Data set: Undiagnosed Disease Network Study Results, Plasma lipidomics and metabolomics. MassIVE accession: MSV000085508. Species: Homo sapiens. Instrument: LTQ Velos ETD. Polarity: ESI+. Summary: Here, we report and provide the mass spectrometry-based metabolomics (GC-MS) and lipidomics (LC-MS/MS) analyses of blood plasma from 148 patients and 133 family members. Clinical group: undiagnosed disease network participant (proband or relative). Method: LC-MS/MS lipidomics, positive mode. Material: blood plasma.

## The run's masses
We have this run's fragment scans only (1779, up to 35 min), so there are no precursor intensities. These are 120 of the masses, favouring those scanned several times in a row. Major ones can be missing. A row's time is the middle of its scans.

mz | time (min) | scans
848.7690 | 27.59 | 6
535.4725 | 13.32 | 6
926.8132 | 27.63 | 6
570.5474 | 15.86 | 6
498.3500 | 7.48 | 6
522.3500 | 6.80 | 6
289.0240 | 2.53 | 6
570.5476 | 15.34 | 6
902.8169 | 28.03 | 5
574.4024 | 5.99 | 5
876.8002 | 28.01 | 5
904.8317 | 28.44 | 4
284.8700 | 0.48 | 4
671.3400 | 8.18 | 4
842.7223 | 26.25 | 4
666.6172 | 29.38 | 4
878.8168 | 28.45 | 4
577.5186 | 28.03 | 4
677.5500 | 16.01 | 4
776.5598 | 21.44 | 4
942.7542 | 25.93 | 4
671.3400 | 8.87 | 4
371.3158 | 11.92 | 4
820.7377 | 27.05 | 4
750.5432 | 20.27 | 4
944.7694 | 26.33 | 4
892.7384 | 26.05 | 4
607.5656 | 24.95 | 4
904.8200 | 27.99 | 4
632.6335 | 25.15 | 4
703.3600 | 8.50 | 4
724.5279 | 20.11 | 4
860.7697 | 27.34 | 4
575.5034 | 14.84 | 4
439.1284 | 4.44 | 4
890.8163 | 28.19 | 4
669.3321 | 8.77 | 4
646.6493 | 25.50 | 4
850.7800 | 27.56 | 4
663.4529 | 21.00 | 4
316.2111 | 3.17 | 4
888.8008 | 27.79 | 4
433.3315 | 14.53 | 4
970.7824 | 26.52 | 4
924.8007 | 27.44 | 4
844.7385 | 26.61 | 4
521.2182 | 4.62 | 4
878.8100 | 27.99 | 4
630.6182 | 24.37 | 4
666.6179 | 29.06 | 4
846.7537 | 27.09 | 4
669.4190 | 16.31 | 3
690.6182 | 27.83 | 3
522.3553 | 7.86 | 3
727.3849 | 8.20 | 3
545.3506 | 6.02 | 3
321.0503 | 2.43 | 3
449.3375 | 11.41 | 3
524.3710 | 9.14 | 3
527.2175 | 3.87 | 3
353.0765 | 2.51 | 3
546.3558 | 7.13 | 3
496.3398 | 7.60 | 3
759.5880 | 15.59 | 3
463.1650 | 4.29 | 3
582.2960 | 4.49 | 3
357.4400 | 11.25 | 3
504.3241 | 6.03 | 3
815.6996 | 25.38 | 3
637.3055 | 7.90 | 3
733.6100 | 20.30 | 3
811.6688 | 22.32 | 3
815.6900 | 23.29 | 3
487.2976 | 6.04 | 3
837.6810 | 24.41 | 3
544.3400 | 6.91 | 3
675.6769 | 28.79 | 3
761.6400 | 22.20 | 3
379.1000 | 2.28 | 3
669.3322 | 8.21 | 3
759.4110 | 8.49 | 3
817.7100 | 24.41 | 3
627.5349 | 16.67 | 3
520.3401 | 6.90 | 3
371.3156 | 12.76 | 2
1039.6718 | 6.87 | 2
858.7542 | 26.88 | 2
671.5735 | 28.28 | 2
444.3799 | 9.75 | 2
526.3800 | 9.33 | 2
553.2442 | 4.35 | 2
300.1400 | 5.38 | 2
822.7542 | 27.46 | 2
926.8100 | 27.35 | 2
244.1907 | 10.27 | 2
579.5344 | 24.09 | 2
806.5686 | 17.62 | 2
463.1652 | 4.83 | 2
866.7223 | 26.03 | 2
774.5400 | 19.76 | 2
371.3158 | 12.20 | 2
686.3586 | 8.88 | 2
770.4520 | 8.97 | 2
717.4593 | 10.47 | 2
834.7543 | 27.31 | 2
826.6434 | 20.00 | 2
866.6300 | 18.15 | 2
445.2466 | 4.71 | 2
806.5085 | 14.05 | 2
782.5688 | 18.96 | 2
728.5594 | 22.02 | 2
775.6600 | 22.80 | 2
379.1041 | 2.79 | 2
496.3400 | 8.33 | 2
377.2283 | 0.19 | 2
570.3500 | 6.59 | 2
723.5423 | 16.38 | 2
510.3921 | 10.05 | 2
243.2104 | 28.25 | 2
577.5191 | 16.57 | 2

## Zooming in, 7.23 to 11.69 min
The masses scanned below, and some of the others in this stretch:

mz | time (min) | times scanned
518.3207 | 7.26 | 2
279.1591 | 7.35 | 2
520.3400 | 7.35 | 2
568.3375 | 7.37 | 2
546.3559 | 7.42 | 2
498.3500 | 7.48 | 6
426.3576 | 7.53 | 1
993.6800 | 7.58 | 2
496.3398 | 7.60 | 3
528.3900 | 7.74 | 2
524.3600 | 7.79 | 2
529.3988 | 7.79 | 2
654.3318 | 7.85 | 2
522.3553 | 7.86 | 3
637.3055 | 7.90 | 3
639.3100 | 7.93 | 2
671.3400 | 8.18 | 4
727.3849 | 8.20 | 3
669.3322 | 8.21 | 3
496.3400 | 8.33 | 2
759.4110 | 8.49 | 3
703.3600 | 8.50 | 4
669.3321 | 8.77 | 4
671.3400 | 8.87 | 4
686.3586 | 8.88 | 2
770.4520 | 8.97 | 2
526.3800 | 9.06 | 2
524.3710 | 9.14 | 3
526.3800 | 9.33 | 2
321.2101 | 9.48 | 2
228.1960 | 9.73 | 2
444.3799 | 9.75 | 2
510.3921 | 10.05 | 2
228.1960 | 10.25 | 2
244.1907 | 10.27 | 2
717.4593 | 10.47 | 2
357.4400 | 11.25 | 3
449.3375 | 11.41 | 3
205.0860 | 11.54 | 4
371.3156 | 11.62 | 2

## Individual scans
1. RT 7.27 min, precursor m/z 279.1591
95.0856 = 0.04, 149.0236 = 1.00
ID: [M+H]+ of C16H22O4; a weak lead is Dibutyl phthalate, CCCCOC(=O)c1ccccc1C(=O)OCCCC or something close to it. Estimated probability 0.52.

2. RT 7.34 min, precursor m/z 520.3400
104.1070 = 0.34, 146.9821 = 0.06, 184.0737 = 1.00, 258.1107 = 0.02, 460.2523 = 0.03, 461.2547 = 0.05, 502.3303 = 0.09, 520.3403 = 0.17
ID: Likely formula C26H50NO7P ([M+H]+, ion C26H51NO7P+). Estimated probability 0.96. Class: Glycerophospholipids.

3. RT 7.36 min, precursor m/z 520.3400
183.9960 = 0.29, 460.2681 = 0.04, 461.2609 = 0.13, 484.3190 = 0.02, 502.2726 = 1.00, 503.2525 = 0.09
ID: Composition C26H51NO7P+; not identified further. This scan alone may not settle the call. Much of the strong signal is not assigned to this ion.

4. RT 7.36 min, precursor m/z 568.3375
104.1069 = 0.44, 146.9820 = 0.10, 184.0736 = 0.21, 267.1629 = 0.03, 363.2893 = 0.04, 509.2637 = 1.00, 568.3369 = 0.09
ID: Likely formula C28H52NO7P ([M+Na]+, ion C28H52NNaO7P+). Estimated probability 0.77.

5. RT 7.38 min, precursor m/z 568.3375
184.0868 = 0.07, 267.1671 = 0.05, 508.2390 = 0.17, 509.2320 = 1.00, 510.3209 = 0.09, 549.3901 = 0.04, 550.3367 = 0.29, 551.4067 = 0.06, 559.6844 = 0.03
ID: Ion formula probably C28H52NNaO7P+. This scan alone may not settle the call. Much of the strong signal is not assigned to this ion.

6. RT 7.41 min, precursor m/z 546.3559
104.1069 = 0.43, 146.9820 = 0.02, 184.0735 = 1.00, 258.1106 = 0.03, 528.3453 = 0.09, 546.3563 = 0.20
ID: Elutes with scan 4, and together they fit one molecule, C28H52NO7P, as [M+Na]+ there and [M+H]+ here. Likely the lipid LPC 20:3 (C28H52NO7P, [M+H]+). Estimated probability 0.72.

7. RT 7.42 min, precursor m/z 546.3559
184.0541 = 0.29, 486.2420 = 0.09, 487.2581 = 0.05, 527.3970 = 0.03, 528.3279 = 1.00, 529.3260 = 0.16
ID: Elutes with scan 4, and together they fit one molecule, C28H52NO7P, as [M+Na]+ there and [M+H]+ here. The ion is then C28H53NO7P+.

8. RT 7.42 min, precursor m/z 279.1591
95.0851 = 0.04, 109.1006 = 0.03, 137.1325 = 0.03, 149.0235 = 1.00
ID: [M+H]+ of C16H22O4; a weak lead is Dibutyl phthalate, CCCCOC(=O)c1ccccc1C(=O)OCCCC or something close to it. Estimated probability 0.52. Class: Benzene and substituted derivatives.

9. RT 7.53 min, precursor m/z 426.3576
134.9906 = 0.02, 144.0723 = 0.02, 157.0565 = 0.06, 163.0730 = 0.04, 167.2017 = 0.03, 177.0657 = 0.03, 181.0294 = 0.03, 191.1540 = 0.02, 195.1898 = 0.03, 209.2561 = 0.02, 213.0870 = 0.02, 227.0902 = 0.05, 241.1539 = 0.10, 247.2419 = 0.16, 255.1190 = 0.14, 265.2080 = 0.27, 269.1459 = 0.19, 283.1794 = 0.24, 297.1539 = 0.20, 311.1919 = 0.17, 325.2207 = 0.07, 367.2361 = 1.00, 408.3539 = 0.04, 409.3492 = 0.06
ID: Ion formula probably C25H48NO4+. Much of the strong signal is not assigned to this ion.

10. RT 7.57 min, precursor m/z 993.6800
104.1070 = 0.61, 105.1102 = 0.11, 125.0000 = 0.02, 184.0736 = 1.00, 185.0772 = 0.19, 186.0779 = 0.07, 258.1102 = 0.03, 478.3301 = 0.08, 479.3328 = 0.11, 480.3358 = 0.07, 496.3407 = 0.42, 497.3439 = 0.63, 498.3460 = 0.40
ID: Ion formula probably C48H101N2O14P2+. The selected precursor is its M+2 isotope peak. Estimated probability 0.56.

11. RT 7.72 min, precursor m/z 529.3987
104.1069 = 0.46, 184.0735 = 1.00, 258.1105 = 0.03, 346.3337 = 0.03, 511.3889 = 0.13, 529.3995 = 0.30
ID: Ranked ion formulas (unconfirmed): C32H53N2O4+, score 0.79. If right, neutral C32H52N2O4, [M+H]+. Losses from the precursor: H2O to 511.3889. Small ions: 104.1069 C5H14NO+. Often a marker: 104.1069 (choline); isomers are possible.

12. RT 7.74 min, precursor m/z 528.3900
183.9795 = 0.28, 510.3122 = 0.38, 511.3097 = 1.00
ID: Ion formula probably C29H54NO7+. This scan alone may not settle the call. Much of the strong signal is not assigned to this ion.

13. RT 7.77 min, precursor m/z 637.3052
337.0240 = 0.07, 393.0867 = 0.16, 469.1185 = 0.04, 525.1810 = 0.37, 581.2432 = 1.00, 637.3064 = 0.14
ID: Ranked ion formulas (unconfirmed): C29H49O15+, score 0.72. If right, neutral C29H48O15, [M+H]+. Losses from the precursor: C4H8 to 581.2432.

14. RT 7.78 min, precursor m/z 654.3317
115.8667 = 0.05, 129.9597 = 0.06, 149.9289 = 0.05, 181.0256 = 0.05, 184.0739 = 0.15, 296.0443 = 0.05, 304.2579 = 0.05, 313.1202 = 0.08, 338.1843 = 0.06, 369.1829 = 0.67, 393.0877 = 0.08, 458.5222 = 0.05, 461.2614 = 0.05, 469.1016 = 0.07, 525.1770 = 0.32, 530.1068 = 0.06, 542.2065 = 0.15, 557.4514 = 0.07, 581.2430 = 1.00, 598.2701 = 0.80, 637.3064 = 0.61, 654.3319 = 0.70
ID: Ion formula probably C33H54NO8P2+. This scan alone may not settle the call. Estimated probability 0.74.

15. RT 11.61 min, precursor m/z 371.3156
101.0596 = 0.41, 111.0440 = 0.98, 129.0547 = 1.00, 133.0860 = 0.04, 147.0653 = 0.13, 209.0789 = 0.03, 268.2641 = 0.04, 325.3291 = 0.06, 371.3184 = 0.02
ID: [M+H]+ of C22H42O4; best candidate, uncertain: Di(2-ethylhexyl) adipate, CCCCC(CC)COC(=O)CCCCC(=O)OCC(CC)CCCC. Estimated probability 0.67. Class: Fatty Acyls.
Ranked candidates for C22H42O4 [M+H]+: Di(2-ethylhexyl) adipate, CCCCC(CC)COC(=O)CCCCC(=O)OCC(CC)CCCC 67% | Dioctyl adipate, CCCCCCCCOC(=O)CCCCC(=O)OCCCCCCCC 11% | something else 22%

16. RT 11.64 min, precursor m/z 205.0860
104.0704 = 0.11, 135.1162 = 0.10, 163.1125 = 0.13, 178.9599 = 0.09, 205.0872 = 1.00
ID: Ion formula probably C12H13O3+. This scan alone may not settle the call.

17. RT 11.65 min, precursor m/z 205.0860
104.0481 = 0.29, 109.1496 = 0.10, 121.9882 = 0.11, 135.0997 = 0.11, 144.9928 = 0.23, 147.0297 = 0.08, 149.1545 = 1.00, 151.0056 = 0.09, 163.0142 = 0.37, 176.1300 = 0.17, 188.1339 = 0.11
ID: Ion formula probably C12H13O3+. This scan alone may not settle the call. Much of the strong signal is not assigned to this ion.

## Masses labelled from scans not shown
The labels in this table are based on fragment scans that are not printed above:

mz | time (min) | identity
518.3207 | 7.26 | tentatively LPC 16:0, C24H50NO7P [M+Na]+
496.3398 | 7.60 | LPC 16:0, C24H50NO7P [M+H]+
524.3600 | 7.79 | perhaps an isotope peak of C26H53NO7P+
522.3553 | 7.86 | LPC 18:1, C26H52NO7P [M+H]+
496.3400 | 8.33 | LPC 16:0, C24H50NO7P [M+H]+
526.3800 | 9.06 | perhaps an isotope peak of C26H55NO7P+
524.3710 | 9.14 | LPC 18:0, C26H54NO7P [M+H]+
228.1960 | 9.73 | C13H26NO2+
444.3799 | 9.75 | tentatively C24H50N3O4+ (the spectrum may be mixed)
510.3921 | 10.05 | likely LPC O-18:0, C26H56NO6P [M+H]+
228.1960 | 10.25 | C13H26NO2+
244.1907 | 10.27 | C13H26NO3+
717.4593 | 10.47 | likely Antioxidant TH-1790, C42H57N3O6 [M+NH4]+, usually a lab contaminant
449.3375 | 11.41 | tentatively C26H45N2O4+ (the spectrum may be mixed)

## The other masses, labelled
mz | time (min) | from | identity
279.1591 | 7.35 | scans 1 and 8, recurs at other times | tentatively Dibutyl phthalate or an isomer, C16H22O4 [M+H]+, usually a lab contaminant (perhaps background, or a peak's tail)
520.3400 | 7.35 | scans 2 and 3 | probably C26H50NO7P [M+H]+
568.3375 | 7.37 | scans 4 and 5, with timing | probably [M+Na]+ of the molecule that gives 546.3559 (likely LPC 20:3)
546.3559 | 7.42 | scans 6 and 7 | likely LPC 20:3, C28H52NO7P [M+H]+
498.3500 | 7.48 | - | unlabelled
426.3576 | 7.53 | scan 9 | tentatively C25H48NO4+ (the spectrum may be mixed)
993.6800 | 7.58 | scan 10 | perhaps an isotope peak of C48H101N2O14P2+
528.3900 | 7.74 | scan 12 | tentatively C29H54NO7+ (the spectrum may be mixed)
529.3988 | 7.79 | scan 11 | unlabelled
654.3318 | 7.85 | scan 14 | tentatively C33H54NO8P2+
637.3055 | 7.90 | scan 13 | unlabelled
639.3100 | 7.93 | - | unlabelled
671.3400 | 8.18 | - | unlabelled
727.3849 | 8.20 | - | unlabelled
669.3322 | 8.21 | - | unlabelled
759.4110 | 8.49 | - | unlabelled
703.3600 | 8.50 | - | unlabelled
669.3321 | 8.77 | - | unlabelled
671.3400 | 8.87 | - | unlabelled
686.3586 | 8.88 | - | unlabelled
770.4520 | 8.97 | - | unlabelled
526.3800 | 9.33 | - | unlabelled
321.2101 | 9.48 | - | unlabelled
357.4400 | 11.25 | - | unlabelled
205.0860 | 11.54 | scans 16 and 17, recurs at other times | tentatively C12H13O3+ (perhaps background, or a peak's tail)
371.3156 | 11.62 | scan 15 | tentatively Di(2-ethylhexyl) adipate, C22H42O4 [M+H]+, usually a lab contaminant

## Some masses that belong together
- At 7.42 min, 2 masses probably come from one molecule, likely LPC 20:3 (C28H52NO7P): 546.3559 [M+H]+ and 568.3375 [M+Na]+.